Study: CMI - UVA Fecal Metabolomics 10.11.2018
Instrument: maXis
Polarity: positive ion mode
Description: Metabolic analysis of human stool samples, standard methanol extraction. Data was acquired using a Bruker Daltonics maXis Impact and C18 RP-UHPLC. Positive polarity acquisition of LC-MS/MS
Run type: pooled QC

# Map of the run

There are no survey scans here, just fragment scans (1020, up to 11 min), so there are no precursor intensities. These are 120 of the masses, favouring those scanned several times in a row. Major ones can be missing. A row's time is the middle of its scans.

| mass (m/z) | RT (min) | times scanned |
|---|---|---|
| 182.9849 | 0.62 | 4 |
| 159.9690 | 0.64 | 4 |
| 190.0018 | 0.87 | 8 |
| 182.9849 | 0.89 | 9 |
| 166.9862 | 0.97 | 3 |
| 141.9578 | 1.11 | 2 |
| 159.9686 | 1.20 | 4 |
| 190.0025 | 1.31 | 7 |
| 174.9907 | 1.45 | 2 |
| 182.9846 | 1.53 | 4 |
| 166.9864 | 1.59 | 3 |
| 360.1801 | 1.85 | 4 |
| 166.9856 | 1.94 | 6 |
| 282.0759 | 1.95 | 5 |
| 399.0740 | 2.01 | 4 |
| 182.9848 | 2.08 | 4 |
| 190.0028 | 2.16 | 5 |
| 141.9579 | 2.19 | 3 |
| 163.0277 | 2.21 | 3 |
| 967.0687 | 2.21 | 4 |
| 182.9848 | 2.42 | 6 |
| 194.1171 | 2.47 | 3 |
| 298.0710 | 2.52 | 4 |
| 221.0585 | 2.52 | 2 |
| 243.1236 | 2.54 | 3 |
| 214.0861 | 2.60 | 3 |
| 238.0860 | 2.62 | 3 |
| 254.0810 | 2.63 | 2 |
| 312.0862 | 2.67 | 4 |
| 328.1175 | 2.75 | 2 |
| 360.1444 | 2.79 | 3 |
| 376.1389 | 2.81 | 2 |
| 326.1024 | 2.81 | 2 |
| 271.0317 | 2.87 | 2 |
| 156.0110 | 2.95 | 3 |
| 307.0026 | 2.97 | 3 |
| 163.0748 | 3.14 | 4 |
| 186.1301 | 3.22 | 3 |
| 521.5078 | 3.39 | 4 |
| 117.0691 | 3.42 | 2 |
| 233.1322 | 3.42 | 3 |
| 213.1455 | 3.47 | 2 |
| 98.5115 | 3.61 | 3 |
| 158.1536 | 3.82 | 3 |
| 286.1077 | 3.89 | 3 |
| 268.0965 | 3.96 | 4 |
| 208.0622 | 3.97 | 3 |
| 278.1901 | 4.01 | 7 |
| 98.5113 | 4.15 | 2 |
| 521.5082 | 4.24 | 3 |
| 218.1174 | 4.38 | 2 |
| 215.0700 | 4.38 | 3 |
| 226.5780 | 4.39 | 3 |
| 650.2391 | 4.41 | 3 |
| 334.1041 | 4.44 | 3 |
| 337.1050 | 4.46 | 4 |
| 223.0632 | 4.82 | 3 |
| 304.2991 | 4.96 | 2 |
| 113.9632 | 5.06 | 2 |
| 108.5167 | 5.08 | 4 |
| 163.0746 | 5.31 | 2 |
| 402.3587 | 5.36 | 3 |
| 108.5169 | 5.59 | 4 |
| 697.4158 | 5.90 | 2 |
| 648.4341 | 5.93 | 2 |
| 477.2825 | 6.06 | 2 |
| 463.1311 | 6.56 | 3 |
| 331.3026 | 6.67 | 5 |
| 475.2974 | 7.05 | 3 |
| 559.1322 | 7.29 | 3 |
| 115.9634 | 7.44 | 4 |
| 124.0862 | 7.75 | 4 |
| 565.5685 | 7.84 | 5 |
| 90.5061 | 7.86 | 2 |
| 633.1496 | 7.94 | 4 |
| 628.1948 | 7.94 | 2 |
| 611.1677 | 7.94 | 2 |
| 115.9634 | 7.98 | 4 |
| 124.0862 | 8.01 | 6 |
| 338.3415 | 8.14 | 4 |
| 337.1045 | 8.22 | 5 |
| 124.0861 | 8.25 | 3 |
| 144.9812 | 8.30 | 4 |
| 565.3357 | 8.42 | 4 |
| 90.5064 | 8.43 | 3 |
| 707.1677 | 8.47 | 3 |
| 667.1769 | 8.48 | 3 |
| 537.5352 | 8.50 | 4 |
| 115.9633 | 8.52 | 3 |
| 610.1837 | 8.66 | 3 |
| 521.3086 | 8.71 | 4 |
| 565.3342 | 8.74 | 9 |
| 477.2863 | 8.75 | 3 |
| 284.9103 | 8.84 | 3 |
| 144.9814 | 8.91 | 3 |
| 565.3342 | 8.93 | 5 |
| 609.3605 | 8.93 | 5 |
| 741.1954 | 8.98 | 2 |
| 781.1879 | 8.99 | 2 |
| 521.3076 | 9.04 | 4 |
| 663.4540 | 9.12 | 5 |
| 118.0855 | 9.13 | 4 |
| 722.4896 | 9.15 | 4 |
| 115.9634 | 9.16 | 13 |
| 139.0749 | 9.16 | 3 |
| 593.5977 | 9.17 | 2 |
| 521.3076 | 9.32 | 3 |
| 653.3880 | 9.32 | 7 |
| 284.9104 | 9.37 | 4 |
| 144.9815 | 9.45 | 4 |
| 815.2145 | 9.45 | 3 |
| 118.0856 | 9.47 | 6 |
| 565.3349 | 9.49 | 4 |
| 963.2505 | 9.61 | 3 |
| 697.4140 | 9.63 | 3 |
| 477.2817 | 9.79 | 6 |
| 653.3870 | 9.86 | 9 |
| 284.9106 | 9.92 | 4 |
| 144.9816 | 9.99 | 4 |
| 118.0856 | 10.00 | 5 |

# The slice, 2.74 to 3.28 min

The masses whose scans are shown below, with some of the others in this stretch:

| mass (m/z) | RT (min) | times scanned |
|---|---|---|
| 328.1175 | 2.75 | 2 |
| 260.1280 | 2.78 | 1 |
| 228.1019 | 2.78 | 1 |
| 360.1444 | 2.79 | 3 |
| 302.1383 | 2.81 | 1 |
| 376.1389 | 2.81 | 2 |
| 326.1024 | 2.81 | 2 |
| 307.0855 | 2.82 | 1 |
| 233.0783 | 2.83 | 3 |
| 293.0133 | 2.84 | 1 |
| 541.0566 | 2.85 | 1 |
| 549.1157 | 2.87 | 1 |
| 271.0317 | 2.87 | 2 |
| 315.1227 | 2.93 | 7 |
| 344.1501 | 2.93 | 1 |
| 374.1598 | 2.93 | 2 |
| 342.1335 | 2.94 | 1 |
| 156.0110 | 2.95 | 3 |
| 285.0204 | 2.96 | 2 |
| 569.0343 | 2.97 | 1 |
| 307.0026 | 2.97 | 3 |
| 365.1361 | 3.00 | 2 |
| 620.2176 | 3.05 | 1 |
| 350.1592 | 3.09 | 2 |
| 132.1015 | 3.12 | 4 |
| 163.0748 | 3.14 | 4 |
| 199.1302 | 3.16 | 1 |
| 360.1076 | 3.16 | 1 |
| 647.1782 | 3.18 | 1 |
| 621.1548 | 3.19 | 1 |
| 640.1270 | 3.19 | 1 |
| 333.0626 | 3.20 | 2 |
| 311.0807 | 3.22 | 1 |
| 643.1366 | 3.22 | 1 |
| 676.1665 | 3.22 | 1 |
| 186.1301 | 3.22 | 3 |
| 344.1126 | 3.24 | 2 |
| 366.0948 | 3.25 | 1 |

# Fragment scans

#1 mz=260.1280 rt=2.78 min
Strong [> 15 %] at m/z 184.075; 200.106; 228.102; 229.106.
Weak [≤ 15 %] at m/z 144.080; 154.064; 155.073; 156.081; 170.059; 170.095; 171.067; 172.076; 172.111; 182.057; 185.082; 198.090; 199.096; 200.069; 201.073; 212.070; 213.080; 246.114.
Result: C15H18NO3+; most likely C15H17NO3 as [M+H]+. No structure assigned. (p = 0.91).
Peaks: 228.102 = C14H14NO2+ (CH4O lost); 200.106 = C13H14NO+ (C2H4O2 lost); 184.075 = C12H10NO+ (C3H8O2 lost); 172.111 = C12H14N+ (C3H4O3 lost); 170.059 = C11H8NO+ (C4H10O2 lost); 156.081 = C11H10N+

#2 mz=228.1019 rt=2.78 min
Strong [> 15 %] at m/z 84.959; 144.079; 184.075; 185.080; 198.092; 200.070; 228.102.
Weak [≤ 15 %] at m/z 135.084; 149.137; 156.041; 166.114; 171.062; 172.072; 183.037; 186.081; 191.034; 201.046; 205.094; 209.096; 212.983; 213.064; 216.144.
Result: Mass differences fit C2H4 to 200.070, CH2O to 198.092.

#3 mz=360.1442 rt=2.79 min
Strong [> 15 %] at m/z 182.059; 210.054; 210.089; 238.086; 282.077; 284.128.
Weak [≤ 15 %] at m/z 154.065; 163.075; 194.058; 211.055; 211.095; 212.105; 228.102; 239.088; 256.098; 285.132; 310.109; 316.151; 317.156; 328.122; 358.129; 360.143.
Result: C19H22NO6+; most likely C19H21NO6 as [M+H]+. No structure assigned. (p = 0.96).
Peaks: 360.143 = precursor; 310.109 = C18H16NO4+; 284.128 = C17H18NO3+ (C2H4O3 lost); 282.077 = C16H12NO4+; 256.098 = C15H14NO3+; 238.086 = C15H12NO2+; 228.102 = C14H14NO2+; 212.105 = C11H16O4+•; 210.089 = C11H14O4+•; 210.054 = C10H10O5+•; 182.059 = C9H10O4+•; 163.075 = C10H11O2+; 154.065 = C11H8N+

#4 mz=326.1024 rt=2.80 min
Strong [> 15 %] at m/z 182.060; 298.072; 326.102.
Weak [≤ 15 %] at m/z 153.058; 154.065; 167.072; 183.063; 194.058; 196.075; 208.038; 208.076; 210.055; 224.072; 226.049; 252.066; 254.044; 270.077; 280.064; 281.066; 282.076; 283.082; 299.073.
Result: C18H16NO5+; most likely C18H15NO5 as [M+H]+. No structure assigned. (p = 0.73).
Peaks: 326.102 = precursor; 298.072 = C16H12NO5+ (C2H4 lost); 282.076 = C16H12NO4+ (C2H4O lost); 270.077 = C15H12NO4+ (C3H4O lost); 254.044 = C14H8NO4+ (C4H8O lost); 252.066 = C15H10NO3+ (C3H6O2 lost); 226.049 = C13H8NO3+; 224.072 = C14H10NO2+; 210.055 = C13H8NO2+; 208.076 = C14H10NO+; 196.075 = C13H10NO+; 182.060 = C12H8NO+; 167.072 = C12H9N+•; 154.065 = C11H8N+

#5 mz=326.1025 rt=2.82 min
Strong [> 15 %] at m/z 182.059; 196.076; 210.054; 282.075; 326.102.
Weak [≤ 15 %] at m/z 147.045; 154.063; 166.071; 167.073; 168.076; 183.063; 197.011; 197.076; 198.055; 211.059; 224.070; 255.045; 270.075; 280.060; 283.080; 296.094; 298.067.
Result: C18H16NO5+; most likely C18H15NO5 as [M+H]+. No structure assigned. (p = 0.71).
Peaks: 326.102 = precursor; 296.094 = C17H14NO4+ (CH2O lost); 282.075 = C16H12NO4+ (C2H4O lost); 280.060 = C16H10NO4+ (C2H6O lost); 270.075 = C15H12NO4+ (C3H4O lost); 224.070 = C14H10NO2+; 210.054 = C13H8NO2+; 198.055 = C12H8NO2+; 196.076 = C13H10NO+; 182.059 = C9H10O4+•; 167.073 = C12H9N+•; 154.063 = C8H10O3+•; 147.045 = C9H7O2+

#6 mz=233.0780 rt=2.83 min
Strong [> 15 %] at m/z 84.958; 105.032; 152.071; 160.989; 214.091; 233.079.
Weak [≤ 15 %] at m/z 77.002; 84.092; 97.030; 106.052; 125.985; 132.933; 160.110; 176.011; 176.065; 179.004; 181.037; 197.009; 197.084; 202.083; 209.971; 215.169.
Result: Tentative composition C11H14NaO4+. This scan alone may not settle the call. Much of the strong signal is not assigned to this ion.

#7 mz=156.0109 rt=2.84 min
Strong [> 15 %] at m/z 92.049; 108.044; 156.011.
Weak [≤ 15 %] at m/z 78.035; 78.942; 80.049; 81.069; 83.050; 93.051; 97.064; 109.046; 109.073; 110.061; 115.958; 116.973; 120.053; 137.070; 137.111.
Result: Likely Sulfanilic acid, Nc1ccc(S(=O)(=O)O)cc1 (C6H7NO3S, [M+H-H2O]+). (p = 0.86).
Candidates for C6H7NO3S [M+H-H2O]+, with the chance of each: Sulfanilic acid, Nc1ccc(S(=O)(=O)O)cc1: 86%; none of these: 14%
Peaks: 156.011 = precursor; 108.044 = C6H6NO+ (OS lost); 92.049 = C6H6N+ (*c1ccc(N)cc1); 80.049 = C5H6N+ (CO2S lost)

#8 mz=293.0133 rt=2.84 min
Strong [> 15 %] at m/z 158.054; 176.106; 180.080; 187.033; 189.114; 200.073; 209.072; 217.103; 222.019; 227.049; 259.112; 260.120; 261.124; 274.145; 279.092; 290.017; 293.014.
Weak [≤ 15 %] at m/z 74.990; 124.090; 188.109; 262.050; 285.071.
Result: Ion formula C9H10N4NaO2S2+; adduct and structure open. Another ion of the same compound would help confirm this. Much of the strong signal is not assigned to this ion.

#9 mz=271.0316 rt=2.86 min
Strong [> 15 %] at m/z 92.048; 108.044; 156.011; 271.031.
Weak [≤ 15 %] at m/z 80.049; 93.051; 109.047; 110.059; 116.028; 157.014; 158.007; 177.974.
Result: Putatively sulfamethizole (C9H10N4O2S2, [M+H]+): Cc1nnc(NS(=O)(=O)c2ccc(N)cc2)s1.
Peaks: 271.031 = precursor; 156.011 = C6H6NO2S+ (*S(=O)(=O)c1ccc(N)cc1); 116.028 = C3H6N3S+

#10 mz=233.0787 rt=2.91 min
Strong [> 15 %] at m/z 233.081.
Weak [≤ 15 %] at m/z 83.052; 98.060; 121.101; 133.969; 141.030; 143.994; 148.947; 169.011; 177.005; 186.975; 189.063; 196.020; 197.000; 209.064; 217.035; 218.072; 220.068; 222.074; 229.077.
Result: Tentative composition C11H14NaO4+. This scan alone may not settle the call.

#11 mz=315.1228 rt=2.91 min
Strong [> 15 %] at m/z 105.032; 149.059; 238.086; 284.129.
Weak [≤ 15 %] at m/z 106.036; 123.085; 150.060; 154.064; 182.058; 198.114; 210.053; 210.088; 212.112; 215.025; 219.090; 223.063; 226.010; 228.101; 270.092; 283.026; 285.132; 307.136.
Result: Likely Diethylene glycol dibenzoate, O=C(OCCOCCOC(=O)c1ccccc1)c1ccccc1 (C18H18O5, [M+H]+). (p = 0.80).
Candidates for C18H18O5 [M+H]+, with the chance of each: Diethylene glycol dibenzoate, O=C(OCCOCCOC(=O)c1ccccc1)c1ccccc1: 80%; none of these: 20%
Peaks: 238.086 = C12H14O5+•; 182.058 = C9H10O4+•; 149.059 = C9H9O2+ (*CCOC(=O)c1ccccc1)

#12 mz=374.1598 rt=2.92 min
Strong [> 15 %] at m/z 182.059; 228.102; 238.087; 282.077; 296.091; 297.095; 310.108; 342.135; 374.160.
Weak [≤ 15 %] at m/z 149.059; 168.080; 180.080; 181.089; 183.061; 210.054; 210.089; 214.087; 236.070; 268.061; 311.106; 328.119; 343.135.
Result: C20H24NO6+; most likely C20H23NO6 as [M+H]+. No structure assigned. (p = 0.90).
Peaks: 374.160 = precursor; 342.135 = C19H20NO5+ (CH4O lost); 328.119 = C18H18NO5+ (C2H6O lost); 310.108 = C18H16NO4+; 296.091 = C17H14NO4+; 238.087 = C15H12NO2+; 236.070 = C12H12O5+•; 228.102 = C14H14NO2+; 214.087 = C13H12NO2+; 210.089 = C11H14O4+•; 210.054 = C13H8NO2+; 182.059 = C12H8NO+; 180.080 = C13H10N+; 168.080 = C12H10N+; 149.059 = C9H9O2+

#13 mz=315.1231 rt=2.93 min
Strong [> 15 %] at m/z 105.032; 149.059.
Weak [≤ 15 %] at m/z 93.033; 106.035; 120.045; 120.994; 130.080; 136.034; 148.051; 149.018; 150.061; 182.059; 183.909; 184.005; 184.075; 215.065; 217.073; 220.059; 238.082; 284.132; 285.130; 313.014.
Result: Likely Diethylene glycol dibenzoate, O=C(OCCOCCOC(=O)c1ccccc1)c1ccccc1 (C18H18O5, [M+H]+). This scan alone may not settle the call. (p = 0.74).
Candidates for C18H18O5 [M+H]+, with the chance of each: Diethylene glycol dibenzoate, O=C(OCCOCCOC(=O)c1ccccc1)c1ccccc1: 74%; none of these: 26%
Peaks: 149.059 = C9H9O2+ (*CCOC(=O)c1ccccc1)

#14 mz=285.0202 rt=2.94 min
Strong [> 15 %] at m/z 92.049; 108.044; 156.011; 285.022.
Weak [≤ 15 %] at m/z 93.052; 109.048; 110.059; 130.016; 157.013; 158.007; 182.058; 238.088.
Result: Sulfachloropyridazine, C10H9ClN4O2S, [M+H]+, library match (level 2). SMILES Nc1ccc(S(=O)(=O)Nc2ccc(Cl)nn2)cc1 The isomer Sulfaclozine (Nc1ccc(S(=O)(=O)Nc2cncc(Cl)n2)cc1) fits about as well.
Peaks: 285.022 = precursor; 156.011 = C6H6NO2S+; 130.016 = C4H5ClN3+; 108.044 = C6H6NO+; 92.049 = C6H6N+

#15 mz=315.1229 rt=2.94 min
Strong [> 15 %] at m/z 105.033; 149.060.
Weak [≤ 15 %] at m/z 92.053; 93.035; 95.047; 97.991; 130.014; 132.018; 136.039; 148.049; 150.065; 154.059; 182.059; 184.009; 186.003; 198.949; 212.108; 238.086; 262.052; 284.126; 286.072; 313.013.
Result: Likely Diethylene glycol dibenzoate, O=C(OCCOCCOC(=O)c1ccccc1)c1ccccc1 (C18H18O5, [M+H]+). This scan alone may not settle the call. (p = 0.74).
Candidates for C18H18O5 [M+H]+, with the chance of each: Diethylene glycol dibenzoate, O=C(OCCOCCOC(=O)c1ccccc1)c1ccccc1: 74%; none of these: 26%
Peaks: 149.060 = C9H9O2+ (*CCOC(=O)c1ccccc1); 105.033 = C7H5O+ benzoyl

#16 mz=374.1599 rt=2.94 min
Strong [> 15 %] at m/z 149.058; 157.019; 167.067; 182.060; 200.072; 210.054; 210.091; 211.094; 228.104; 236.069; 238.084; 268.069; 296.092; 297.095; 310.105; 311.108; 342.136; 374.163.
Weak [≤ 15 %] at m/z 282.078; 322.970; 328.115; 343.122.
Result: C20H24NO6+; most likely C20H23NO6 as [M+H]+. No structure assigned. (p = 0.80).
Candidates for C20H23NO6 [M+H]+, with the chance of each: CCOC(=O)C1=C(C)N(CCOC)C(=O)C1=Cc1ccc(C(=O)OC)cc1: 7%; COC(=O)C1=C(C)N(C)C(C)=C(C(=O)OC)C1c1ccc(C(=O)OC)cc1: 5%; none of these: 88%
Peaks: 374.163 = precursor; 342.136 = C19H20NO5+ (CH4O lost); 296.092 = C17H14NO4+; 238.084 = C12H14O5+•; 236.069 = C12H12O5+•; 228.104 = C14H14NO2+; 210.091 = C14H12NO+; 210.054 = C13H8NO2+; 200.072 = C12H10NO2+; 182.060 = C12H8NO+

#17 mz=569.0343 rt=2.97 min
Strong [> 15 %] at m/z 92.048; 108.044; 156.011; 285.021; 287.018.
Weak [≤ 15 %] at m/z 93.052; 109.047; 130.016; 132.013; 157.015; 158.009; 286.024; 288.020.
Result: Appears at about the same time as scan 14, and the two masses fit one molecule, C10H9ClN4O2S, as [M+H]+ there and [2M+H]+ here. The ion is then C20H19Cl2N8O4S2+.
Peaks: 108.044 = C6H6NO+; 92.048 = C6H6N+

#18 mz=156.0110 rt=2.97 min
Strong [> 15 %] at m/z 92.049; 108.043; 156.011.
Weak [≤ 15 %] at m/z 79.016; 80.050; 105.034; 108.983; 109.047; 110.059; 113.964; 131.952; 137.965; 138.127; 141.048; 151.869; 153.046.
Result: Tentative composition C6H6NO2S+. The call may need more than this one scan.

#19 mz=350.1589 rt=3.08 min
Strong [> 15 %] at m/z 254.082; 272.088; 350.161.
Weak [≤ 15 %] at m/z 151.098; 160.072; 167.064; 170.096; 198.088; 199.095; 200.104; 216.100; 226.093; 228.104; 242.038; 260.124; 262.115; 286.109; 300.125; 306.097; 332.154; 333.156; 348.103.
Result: Mass differences fit C6H12O6 to 170.096. By mass alone: 170.096 C12H12N+.

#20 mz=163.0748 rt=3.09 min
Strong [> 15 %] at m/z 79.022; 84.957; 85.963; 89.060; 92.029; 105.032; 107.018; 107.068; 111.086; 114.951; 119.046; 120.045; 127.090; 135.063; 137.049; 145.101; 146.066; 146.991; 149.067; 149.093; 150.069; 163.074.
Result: By mass alone: 89.060 C4H9O2+. Possible markers: 89.060 (polyethylene glycol unit).

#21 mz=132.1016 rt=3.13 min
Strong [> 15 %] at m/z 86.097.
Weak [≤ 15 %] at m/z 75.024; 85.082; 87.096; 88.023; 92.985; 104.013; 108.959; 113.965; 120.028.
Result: Tentatively Leucine, CC(C)CC(N)C(=O)O or a related isomer (C6H13NO2, [M+H]+). This scan alone may not settle the call. (p = 0.56).
Peaks: 86.097 = C5H12N+ (CH2O2 lost)

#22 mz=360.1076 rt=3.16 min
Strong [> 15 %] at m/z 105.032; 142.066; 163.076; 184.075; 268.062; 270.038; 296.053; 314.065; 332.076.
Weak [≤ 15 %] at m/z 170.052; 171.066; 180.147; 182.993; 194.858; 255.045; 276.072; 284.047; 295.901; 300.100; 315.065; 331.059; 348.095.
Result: Mass differences fit C2H4 to 332.076, C2H6O to 314.065, C6H8O6 to 184.075. By mass alone: 142.066 C10H8N+.

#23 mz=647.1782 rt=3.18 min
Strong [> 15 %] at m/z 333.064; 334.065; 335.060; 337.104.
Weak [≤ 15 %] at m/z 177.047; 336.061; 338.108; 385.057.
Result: Tentative formulas, best first: C34H31O13+ 0.21.

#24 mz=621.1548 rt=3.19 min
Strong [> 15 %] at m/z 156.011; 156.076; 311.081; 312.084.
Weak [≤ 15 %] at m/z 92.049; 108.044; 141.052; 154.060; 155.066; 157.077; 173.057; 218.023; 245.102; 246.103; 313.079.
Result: Ion formula C24H29N8O8S2+; adduct and structure open. (p = 0.98).
Peaks: 156.076 = C6H10N3O2+; 156.011 = C6H6NO2S+

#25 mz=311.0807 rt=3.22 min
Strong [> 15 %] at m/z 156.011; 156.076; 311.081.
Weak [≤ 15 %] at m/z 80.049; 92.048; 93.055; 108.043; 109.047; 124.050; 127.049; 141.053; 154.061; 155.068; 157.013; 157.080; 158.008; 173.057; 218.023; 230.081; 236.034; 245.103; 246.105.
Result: Level 2: Sulfadimethoxine | C12H14N4O4S | [M+H]+ | COc1cc(NS(=O)(=O)c2ccc(N)cc2)nc(OC)n1 The spectrum does not separate it from Sulfadoxine (COc1ncnc(NS(=O)(=O)c2ccc(N)cc2)c1OC).
Peaks: 311.081 = precursor; 245.103 = C12H13N4O2+ (H2O2S lost); 218.023 = C6H8N3O4S+ (C6H7N lost); 156.076 = C6H10N3O2+; 156.011 = C6H6NO2S+; 154.061 = C6H8N3O2+; 127.049 = C5H7N2O2+; 93.055 = C3H9O3+; 92.048 = C6H6N+; 80.049 = C5H6N+

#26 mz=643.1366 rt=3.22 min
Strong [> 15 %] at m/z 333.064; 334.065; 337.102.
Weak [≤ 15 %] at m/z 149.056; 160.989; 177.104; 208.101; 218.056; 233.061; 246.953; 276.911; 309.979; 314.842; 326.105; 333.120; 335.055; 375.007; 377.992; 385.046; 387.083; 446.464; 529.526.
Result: Appears at about the same time as scan 25, and together they fit one molecule, C12H14N4O4S, as [M+H]+ there and [2M+Na]+ here. That would make the ion C24H28N8NaO8S2+.
Peaks: 177.104 = C10H13N2O+

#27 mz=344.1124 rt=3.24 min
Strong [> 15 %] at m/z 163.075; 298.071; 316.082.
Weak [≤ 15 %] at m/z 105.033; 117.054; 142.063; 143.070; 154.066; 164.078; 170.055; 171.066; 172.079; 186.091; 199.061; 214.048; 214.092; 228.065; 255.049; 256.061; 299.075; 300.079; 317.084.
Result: C18H18NO6+; most likely C18H17NO6 as [M+H]+. No structure assigned. (p = 0.94).
Peaks: 316.082 = C16H14NO6+ (C2H4 lost); 298.071 = C16H12NO5+ (C2H6O lost); 256.061 = C14H10NO4+ (C4H8O2 lost); 199.061 = C9H11O5+; 171.066 = C8H11O4+; 163.075 = C10H11O2+; 154.066 = C11H8N+; 105.033 = C7H5O+

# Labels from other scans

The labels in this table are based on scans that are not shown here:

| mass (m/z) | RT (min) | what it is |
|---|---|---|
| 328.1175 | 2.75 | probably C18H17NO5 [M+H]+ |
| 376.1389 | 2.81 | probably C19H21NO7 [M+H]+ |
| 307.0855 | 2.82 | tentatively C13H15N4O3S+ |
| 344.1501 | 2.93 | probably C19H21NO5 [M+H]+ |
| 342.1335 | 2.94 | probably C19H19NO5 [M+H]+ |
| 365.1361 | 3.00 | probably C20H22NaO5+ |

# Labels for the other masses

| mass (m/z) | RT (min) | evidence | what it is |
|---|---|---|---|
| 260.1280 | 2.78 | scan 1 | probably C15H17NO3 [M+H]+ |
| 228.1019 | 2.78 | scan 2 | unlabelled |
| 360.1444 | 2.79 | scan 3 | probably C19H21NO6 [M+H]+ |
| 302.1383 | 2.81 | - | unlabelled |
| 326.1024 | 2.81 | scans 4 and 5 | probably C18H15NO5 [M+H]+ |
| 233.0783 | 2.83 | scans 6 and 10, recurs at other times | tentatively C11H14NaO4+ (the spectrum may be mixed) (perhaps background, or a peak's tail) |
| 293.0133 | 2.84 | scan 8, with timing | probably [M+Na]+ of the molecule that gives 271.0317 (putatively sulfamethizole), often an added standard |
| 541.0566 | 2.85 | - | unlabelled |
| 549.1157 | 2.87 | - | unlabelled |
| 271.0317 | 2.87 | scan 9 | putatively sulfamethizole, C9H10N4O2S2 [M+H]+, often an added standard |
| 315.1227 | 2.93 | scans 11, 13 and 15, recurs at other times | likely Diethylene glycol dibenzoate, C18H18O5 [M+H]+, usually a lab contaminant (perhaps background, or a peak's tail) |
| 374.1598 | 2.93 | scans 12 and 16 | probably C20H23NO6 [M+H]+ |
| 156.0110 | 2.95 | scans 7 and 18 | likely Sulfanilic acid, C6H7NO3S [M+H-H2O]+, usually a lab contaminant |
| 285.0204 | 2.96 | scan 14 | putatively Sulfachloropyridazine or an isomer, C10H9ClN4O2S [M+H]+, often an added standard |
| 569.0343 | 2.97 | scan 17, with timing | probably [2M+H]+ of the molecule that gives 285.0204 (putatively Sulfachloropyridazine or an isomer), often an added standard |
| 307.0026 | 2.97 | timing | probably [M+Na]+ of the molecule that gives 285.0204 (putatively Sulfachloropyridazine or an isomer), often an added standard |
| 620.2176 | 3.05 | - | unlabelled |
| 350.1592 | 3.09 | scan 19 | unlabelled |
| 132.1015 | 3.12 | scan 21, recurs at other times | tentatively Leucine or an isomer, C6H13NO2 [M+H]+ (perhaps background, or a peak's tail) |
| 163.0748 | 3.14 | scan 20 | unlabelled |
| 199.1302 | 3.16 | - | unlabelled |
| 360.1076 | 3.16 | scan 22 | unlabelled |
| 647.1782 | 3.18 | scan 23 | unlabelled |
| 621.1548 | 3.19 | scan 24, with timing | probably [2M+H]+ of the molecule that gives 311.0807 (putatively Sulfadimethoxine or an isomer), often an added standard |
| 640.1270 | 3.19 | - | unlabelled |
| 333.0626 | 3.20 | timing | probably [M+Na]+ of the molecule that gives 311.0807 (putatively Sulfadimethoxine or an isomer), often an added standard |
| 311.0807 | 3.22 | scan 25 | putatively Sulfadimethoxine or an isomer, C12H14N4O4S [M+H]+, often an added standard |
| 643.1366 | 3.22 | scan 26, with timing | probably [2M+Na]+ of the molecule that gives 311.0807 (putatively Sulfadimethoxine or an isomer), often an added standard |
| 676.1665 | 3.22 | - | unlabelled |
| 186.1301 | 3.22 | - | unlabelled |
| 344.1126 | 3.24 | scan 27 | probably C18H17NO6 [M+H]+ |
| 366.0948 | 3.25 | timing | probably [M+Na]+ of the molecule that gives 344.1126 (C18H17NO6) |

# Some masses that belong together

- At 2.87 min, 2 masses probably come from one molecule, putatively sulfamethizole (C9H10N4O2S2), often an added standard: 271.0317 [M+H]+ and 293.0133 [M+Na]+.
- At 2.96 min, 3 masses probably come from one molecule, putatively Sulfachloropyridazine or an isomer (C10H9ClN4O2S), often an added standard: 285.0204 [M+H]+, 307.0026 [M+Na]+ and 569.0343 [2M+H]+.
- At 3.22 min, 4 masses probably come from one molecule, putatively Sulfadimethoxine or an isomer (C12H14N4O4S), often an added standard: 311.0807 [M+H]+, 333.0626 [M+Na]+, 621.1548 [2M+H]+ and 643.1366 [2M+Na]+.
- At 3.24 min, 2 masses probably come from one molecule, C18H17NO6: 344.1126 [M+H]+ and 366.0948 [M+Na]+.